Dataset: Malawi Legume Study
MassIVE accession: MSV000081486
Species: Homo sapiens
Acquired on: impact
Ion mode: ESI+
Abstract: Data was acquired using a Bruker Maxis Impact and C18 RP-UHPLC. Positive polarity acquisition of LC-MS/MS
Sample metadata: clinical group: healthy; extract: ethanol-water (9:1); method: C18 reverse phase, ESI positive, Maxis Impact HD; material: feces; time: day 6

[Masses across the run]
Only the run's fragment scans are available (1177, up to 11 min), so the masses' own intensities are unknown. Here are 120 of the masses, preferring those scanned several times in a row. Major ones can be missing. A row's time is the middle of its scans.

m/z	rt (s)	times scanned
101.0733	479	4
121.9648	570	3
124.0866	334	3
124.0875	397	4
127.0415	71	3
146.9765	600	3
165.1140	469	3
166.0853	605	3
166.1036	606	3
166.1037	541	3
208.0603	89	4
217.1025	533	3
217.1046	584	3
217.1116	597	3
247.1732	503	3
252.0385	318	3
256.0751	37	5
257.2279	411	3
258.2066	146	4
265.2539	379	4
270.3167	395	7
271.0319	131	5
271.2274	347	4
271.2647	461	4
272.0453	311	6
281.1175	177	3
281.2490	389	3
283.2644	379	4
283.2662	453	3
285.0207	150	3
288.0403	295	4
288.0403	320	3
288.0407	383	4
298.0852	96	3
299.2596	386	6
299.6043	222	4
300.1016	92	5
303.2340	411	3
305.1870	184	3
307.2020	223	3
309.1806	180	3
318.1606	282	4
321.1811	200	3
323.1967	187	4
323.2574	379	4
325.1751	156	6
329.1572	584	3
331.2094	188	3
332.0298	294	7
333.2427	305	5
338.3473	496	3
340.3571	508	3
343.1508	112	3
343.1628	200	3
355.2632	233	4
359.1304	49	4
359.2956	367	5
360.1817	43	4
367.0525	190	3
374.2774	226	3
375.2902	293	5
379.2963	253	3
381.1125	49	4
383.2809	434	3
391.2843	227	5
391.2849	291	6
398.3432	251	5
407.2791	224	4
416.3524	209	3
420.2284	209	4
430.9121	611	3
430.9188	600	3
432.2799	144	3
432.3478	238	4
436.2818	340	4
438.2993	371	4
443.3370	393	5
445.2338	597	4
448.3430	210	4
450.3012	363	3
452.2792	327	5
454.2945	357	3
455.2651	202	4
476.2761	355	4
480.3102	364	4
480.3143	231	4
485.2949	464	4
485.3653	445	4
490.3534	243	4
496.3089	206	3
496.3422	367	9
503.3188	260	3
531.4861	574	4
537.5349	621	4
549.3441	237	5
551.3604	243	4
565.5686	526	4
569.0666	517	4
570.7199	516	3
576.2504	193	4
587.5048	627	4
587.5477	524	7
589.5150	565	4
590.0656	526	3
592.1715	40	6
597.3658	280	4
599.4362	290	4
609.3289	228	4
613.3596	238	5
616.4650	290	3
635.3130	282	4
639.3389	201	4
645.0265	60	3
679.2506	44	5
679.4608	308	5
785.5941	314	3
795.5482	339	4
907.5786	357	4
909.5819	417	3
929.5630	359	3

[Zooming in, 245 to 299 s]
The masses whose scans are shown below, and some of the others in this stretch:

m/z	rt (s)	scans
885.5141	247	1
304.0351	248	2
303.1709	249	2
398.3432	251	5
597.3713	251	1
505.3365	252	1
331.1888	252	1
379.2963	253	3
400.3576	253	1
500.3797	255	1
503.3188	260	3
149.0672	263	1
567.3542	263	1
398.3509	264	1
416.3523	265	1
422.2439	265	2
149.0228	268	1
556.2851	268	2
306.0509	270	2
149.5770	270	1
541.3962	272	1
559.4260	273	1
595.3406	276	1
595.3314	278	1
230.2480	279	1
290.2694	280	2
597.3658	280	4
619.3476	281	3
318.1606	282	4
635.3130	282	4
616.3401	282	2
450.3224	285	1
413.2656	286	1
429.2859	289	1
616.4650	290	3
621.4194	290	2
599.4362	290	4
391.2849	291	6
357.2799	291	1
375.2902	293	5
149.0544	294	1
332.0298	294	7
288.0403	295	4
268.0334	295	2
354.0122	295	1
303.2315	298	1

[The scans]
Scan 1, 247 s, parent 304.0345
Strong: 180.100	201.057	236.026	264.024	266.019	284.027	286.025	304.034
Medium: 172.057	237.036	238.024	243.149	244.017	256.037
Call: C13H10ClF3NO2+; most likely C13H9ClF3NO2 as [M+H]+. No structure assigned.
Assigned peaks: 304.034: precursor | 286.025: C13H8ClF3NO+ (loss of H2O) | 284.027: C13H9ClF2NO2+ (loss of HF) | 236.026: C12H8ClFNO+ (loss of CH2F2O)

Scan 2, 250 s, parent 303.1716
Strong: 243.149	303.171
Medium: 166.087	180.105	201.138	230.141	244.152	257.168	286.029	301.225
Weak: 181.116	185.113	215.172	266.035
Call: Composition C17H23N2O3+; not identified further. This scan alone may not settle the call.

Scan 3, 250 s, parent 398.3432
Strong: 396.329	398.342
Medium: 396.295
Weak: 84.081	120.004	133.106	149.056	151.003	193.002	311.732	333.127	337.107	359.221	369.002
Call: By mass alone: 84.081 C5H10N+. Tentative formulas, best first: C27H44NO+, score 0.09. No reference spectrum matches.

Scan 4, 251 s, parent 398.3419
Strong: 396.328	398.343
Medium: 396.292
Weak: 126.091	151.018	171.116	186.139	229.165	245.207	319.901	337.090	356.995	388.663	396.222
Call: Ion formula probably C27H44NO+.

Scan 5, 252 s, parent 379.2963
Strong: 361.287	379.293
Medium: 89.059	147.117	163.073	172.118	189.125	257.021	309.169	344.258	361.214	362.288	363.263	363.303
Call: Ion formula probably C22H39N2O3+. This scan alone may not settle the call.
Assigned peaks: 379.293: precursor | 363.263: C21H35N2O3+ (loss of CH4) | 361.287: C22H37N2O2+ (loss of H2O) | 344.258: C22H34NO2+ (loss of H2O + NH3) | 147.117: C11H15+

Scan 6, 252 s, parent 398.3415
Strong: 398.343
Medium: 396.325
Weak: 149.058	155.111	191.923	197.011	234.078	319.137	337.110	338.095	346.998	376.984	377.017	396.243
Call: Ion formula probably C27H44NO+.

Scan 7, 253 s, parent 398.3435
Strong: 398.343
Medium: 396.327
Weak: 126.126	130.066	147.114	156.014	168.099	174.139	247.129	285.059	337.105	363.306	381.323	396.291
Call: Losses from the precursor: H2O + NH3 to 363.306. By mass alone: 130.066 C9H8N+. No formula scored well. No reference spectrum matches.

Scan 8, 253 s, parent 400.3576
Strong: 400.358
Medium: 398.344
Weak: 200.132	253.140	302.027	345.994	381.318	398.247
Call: Tentative formulas, best first: C27H46NO+, score 0.61. The first would be C27H45NO as [M+H]+. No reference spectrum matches.

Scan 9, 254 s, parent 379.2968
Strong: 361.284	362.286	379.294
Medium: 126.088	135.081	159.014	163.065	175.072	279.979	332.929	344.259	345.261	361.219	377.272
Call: Ion formula probably C22H39N2O3+.

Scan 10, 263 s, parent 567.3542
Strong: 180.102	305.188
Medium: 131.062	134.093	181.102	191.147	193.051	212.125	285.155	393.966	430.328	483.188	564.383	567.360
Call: Ion formula probably C32H47N4O5+.
Assigned peaks: 567.360: precursor | 285.155: C12H21N4O4+ | 212.125: C6H18N3O5+ | 180.102: C10H14NO2+ | 134.093: C4H12N3O2+ | 131.062: C8H7N2+
Possible structures for C32H46N4O5 [M+H]+ (probability): 0.43 COC(=O)C(Cc1ccccc1)NC(=O)C(CC(C)C)NC(=O)C(Cc1ccccc1)NC(=O)CCCCCCN | 0.57 other

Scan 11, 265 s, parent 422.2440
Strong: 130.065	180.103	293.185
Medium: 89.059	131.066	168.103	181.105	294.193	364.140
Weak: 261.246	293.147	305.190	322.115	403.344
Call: C25H32N3O3+; most likely C25H31N3O3 as [M+H]+. No structure assigned.
Assigned peaks: 305.190: C22H25O+ | 293.185: C16H25N2O3+ | 180.103: C10H14NO2+ | 130.065: C9H8N+

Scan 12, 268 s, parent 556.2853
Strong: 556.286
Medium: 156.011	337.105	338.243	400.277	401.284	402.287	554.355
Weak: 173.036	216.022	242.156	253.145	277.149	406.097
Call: No formula scored well. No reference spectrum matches.

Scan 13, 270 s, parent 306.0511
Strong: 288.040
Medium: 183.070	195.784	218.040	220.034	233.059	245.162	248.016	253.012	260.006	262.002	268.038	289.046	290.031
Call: Losses from the precursor: H2O to 288.040. Tentative formulas, best first: C7H18NO8P2+, score 0.62. The first would be C7H17NO8P2 as [M+H]+. If C7H18NO8P2+: fragments: 288.040 C7H16NO7P2+, 260.006 C5H12NO7P2+. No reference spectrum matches.

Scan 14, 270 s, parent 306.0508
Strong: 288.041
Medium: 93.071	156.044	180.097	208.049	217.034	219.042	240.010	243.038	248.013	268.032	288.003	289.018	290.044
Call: Losses from the precursor: H2O to 288.041. By mass alone: 93.071 C7H9+. No formula scored well. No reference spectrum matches.

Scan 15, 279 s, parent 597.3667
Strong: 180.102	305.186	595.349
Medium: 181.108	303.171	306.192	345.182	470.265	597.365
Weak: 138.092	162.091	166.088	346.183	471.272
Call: Likely Stercobilinogen, CCC1C(=O)NC(Cc2[nH]c(Cc3[nH]c(CC4NC(=O)C(C)C4CC)c(C)c3CCC(=O)O)c(CCC(=O)O)c2C)C1C (C33H48N4O6, [M+H]+).
Assigned peaks: 597.365: precursor | 470.265: C26H36N3O5+ | 345.182: C19H25N2O4+ | 305.186: C17H25N2O3+ | 303.171: C17H23N2O3+ | 180.102: C10H14NO2+
Possible structures for C33H48N4O6 [M+H]+ (probability): 0.70 Stercobilinogen, CCC1C(=O)NC(Cc2[nH]c(Cc3[nH]c(CC4NC(=O)C(C)C4CC)c(C)c3CCC(=O)O)c(CCC(=O)O)c2C)C1C | 0.30 other

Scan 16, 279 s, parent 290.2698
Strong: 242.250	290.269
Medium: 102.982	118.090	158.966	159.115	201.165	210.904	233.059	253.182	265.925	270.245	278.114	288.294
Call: Ion formula probably C16H36NO3+. This scan alone may not settle the call.

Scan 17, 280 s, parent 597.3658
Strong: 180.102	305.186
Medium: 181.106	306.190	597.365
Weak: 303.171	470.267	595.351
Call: Likely Stercobilinogen, CCC1C(=O)NC(Cc2[nH]c(Cc3[nH]c(CC4NC(=O)C(C)C4CC)c(C)c3CCC(=O)O)c(CCC(=O)O)c2C)C1C (C33H48N4O6, [M+H]+). Likely class: Tetrapyrroles and derivatives.
Assigned peaks: 597.365: precursor | 305.186: C17H25N2O3+ | 180.102: C10H14NO2+
Possible structures for C33H48N4O6 [M+H]+ (probability): 0.72 Stercobilinogen, CCC1C(=O)NC(Cc2[nH]c(Cc3[nH]c(CC4NC(=O)C(C)C4CC)c(C)c3CCC(=O)O)c(CCC(=O)O)c2C)C1C | 0.28 other

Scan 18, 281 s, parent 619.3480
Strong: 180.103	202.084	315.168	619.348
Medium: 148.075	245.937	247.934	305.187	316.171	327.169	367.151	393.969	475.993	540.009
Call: Appears at about the same time as scan 15, and the two masses fit one molecule, C33H48N4O6, as [M+H]+ there and [M+Na]+ here. [M+Na]+ of C33H48N4O6; best candidate, uncertain: Stercobilinogen, CCC1C(=O)NC(Cc2[nH]c(Cc3[nH]c(CC4NC(=O)C(C)C4CC)c(C)c3CCC(=O)O)c(CCC(=O)O)c2C)C1C.
Assigned peaks: 619.348: precursor | 367.151: C20H24NaO5+ | 180.103: C10H14NO2+
Possible structures for C33H48N4O6 [M+Na]+ (probability): 0.68 Stercobilinogen, CCC1C(=O)NC(Cc2[nH]c(Cc3[nH]c(CC4NC(=O)C(C)C4CC)c(C)c3CCC(=O)O)c(CCC(=O)O)c2C)C1C | 0.32 other

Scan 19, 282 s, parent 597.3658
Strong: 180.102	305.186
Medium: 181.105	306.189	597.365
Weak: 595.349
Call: Likely Stercobilinogen, CCC1C(=O)NC(Cc2[nH]c(Cc3[nH]c(CC4NC(=O)C(C)C4CC)c(C)c3CCC(=O)O)c(CCC(=O)O)c2C)C1C (C33H48N4O6, [M+H]+).
Assigned peaks: 597.365: precursor | 305.186: C17H25N2O3+ | 180.102: C10H14NO2+
Possible structures for C33H48N4O6 [M+H]+ (probability): 0.72 Stercobilinogen, CCC1C(=O)NC(Cc2[nH]c(Cc3[nH]c(CC4NC(=O)C(C)C4CC)c(C)c3CCC(=O)O)c(CCC(=O)O)c2C)C1C | 0.28 other

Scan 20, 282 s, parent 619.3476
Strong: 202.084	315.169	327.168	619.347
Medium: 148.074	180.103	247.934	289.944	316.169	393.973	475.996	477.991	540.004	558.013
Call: Comes out with scan 15, and together they fit one molecule, C33H48N4O6, as [M+H]+ there and [M+Na]+ here. [M+Na]+ of C33H48N4O6; best candidate, uncertain: Stercobilinogen, CCC1C(=O)NC(Cc2[nH]c(Cc3[nH]c(CC4NC(=O)C(C)C4CC)c(C)c3CCC(=O)O)c(CCC(=O)O)c2C)C1C.
Assigned peaks: 619.347: precursor | 180.103: C10H14NO2+
Possible structures for C33H48N4O6 [M+Na]+ (probability): 0.68 Stercobilinogen, CCC1C(=O)NC(Cc2[nH]c(Cc3[nH]c(CC4NC(=O)C(C)C4CC)c(C)c3CCC(=O)O)c(CCC(=O)O)c2C)C1C | 0.32 other

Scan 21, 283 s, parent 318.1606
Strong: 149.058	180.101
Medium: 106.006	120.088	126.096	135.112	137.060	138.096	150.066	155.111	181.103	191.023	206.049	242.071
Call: Losses from the precursor: C6H12O6 to 138.096. By mass alone: 135.112 C5H15N2O2+. No formula scored well. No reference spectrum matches.

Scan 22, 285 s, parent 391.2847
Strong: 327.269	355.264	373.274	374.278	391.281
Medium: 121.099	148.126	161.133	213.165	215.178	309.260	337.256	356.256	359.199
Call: Composition C24H39O4+; not identified further.
Assigned peaks: 391.281: precursor | 373.274: C24H37O3+ (loss of H2O) | 355.264: C24H35O2+ (loss of 2 H2O) | 327.269: C23H35O+ (loss of CH2O2 + H2O) | 309.260: C23H33+ | 215.178: C16H23+ | 213.165: C16H21+ | 161.133: C12H17+

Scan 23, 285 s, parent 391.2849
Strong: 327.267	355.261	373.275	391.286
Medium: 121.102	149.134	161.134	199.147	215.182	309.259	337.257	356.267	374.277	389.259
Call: Composition C24H39O4+; not identified further.
Assigned peaks: 391.286: precursor | 373.275: C24H37O3+ (loss of H2O) | 355.261: C24H35O2+ (loss of 2 H2O) | 327.267: C23H35O+ (loss of CH2O2 + H2O) | 309.259: C23H33+ | 199.147: C15H19+ | 161.134: C12H17+ | 121.102: C9H13+

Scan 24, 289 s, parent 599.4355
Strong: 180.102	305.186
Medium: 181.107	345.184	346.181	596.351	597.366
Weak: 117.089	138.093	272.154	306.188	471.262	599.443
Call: Composition C30H63O11+; not identified further. This scan alone may not settle the call. Some main peaks are unassigned, so the spectrum may be mixed.

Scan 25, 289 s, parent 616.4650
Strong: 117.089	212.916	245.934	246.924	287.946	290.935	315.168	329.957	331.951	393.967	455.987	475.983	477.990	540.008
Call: Ion formula probably C30H66NO11+. This scan alone may not settle the call. Some main peaks are unassigned, so the spectrum may be mixed.

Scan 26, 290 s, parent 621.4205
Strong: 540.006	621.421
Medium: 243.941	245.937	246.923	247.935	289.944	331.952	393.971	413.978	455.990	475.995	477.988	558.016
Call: Composition C30H62NaO11+; not identified further. Another ion of the same compound would help confirm this. Some main peaks are unassigned, so the spectrum may be mixed.

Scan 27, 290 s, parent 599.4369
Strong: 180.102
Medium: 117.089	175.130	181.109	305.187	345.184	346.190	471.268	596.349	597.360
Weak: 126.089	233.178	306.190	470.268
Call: Composition C30H63O11+; not identified further. This scan alone may not settle the call. Some main peaks are unassigned, so the spectrum may be mixed.

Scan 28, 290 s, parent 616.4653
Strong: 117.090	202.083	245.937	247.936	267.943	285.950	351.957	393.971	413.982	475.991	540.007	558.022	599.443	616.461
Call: Composition C30H66NO11+; not identified further. This scan alone may not settle the call. Some main peaks are unassigned, so the spectrum may be mixed.

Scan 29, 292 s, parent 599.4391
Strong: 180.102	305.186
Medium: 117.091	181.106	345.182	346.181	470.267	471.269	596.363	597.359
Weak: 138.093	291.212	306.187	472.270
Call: Composition C30H63O11+; not identified further. This scan alone may not settle the call. Some main peaks are unassigned, so the spectrum may be mixed.

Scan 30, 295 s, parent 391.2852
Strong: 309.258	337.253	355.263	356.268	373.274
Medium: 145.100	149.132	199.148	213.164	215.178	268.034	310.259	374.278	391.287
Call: Level 3: C24H38O4 | [M+H]+ | 12-Ketolithocholic acid or isomer | C1C(=O)C2(C)C(C(C)CCC(=O)O)CCC2C2CCC3CC(O)CCC3(C)C12.
Assigned peaks: 391.287: precursor | 373.274: C24H37O3+ (loss of H2O) | 355.263: C24H35O2+ (loss of 2 H2O) | 337.253: C24H33O+ (loss of 3 H2O) | 309.258: C23H33+ | 215.178: C16H23+ | 213.164: C16H21+ | 199.148: C15H19+ | 149.132: C11H17+ | 145.100: C11H13+

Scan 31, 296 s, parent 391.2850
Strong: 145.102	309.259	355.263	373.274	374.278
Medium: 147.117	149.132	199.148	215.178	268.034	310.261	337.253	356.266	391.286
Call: Formula C24H38O4, ion [M+H]+. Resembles 12-Ketolithocholic acid (CC(CCC(=O)O)C1CCC2C3CCC4CC(O)CCC4(C)C3CC(=O)C12C) but not peak for peak; possibly an isomer.
Assigned peaks: 391.286: precursor | 373.274: C24H37O3+ (loss of H2O) | 355.263: C24H35O2+ (loss of 2 H2O) | 337.253: C24H33O+ (loss of 3 H2O) | 309.259: C23H33+ | 215.178: C16H23+ | 199.148: C15H19+ | 149.132: C11H17+ | 145.102: C11H13+

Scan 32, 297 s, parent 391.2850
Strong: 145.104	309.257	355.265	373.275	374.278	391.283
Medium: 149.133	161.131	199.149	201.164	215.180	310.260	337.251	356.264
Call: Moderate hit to 12-Ketolithocholic acid, CC(CCC(=O)O)C1CCC2C3CCC4CC(O)CCC4(C)C3CC(=O)C12C; C24H38O4 as [M+H]+. The formula is firmer than the structure.
Assigned peaks: 391.283: precursor | 373.275: C24H37O3+ (loss of H2O) | 355.265: C24H35O2+ (loss of 2 H2O) | 337.251: C24H33O+ (loss of 3 H2O) | 309.257: C23H33+ | 215.180: C16H23+ | 201.164: C15H21+ | 199.149: C15H19+ | 149.133: C11H17+

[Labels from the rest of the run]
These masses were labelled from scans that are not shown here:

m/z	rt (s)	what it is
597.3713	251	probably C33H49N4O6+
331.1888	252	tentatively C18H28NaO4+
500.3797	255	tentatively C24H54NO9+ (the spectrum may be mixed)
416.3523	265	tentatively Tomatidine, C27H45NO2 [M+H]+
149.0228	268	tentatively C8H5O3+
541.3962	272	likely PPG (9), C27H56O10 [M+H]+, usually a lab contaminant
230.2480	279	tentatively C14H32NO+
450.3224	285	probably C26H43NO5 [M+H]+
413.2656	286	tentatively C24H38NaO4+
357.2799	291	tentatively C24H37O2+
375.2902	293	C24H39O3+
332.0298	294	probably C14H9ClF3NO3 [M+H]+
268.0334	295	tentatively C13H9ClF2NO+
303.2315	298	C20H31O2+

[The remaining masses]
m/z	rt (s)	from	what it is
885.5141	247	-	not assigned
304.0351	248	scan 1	probably C13H9ClF3NO2 [M+H]+
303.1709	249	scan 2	probably C17H23N2O3+
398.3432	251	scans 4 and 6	tentatively C27H44NO+
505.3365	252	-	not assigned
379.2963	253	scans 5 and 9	tentatively C22H39N2O3+
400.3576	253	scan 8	not assigned
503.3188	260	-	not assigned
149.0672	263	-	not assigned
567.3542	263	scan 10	tentatively C32H47N4O5+
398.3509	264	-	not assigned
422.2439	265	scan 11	probably C25H31N3O3 [M+H]+
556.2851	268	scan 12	not assigned
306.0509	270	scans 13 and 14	not assigned
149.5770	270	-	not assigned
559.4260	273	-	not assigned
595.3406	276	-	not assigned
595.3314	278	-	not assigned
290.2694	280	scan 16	tentatively C16H36NO3+
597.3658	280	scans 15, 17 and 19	likely Stercobilinogen, C33H48N4O6 [M+H]+
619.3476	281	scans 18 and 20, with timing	probably [M+Na]+ of the molecule that gives 597.3658 (likely Stercobilinogen)
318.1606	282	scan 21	not assigned
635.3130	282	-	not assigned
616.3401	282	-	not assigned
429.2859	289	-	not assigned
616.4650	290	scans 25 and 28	tentatively C30H66NO11+ (the spectrum may be mixed)
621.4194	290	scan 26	probably C30H62NaO11+ (the spectrum may be mixed)
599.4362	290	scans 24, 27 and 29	probably C30H63O11+ (the spectrum may be mixed)
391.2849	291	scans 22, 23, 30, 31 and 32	tentatively 12-Ketolithocholic acid or an isomer, C24H38O4 [M+H]+
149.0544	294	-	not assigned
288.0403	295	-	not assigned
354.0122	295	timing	probably [M+Na]+ of the molecule that gives 332.0298 (C14H9ClF3NO3)

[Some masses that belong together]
- At 280 s, 2 masses probably come from one molecule, likely Stercobilinogen (C33H48N4O6): 597.3658 [M+H]+ and 619.3476 [M+Na]+.
- At 294 s, 2 masses probably come from one molecule, C14H9ClF3NO3: 332.0298 [M+H]+ and 354.0122 [M+Na]+.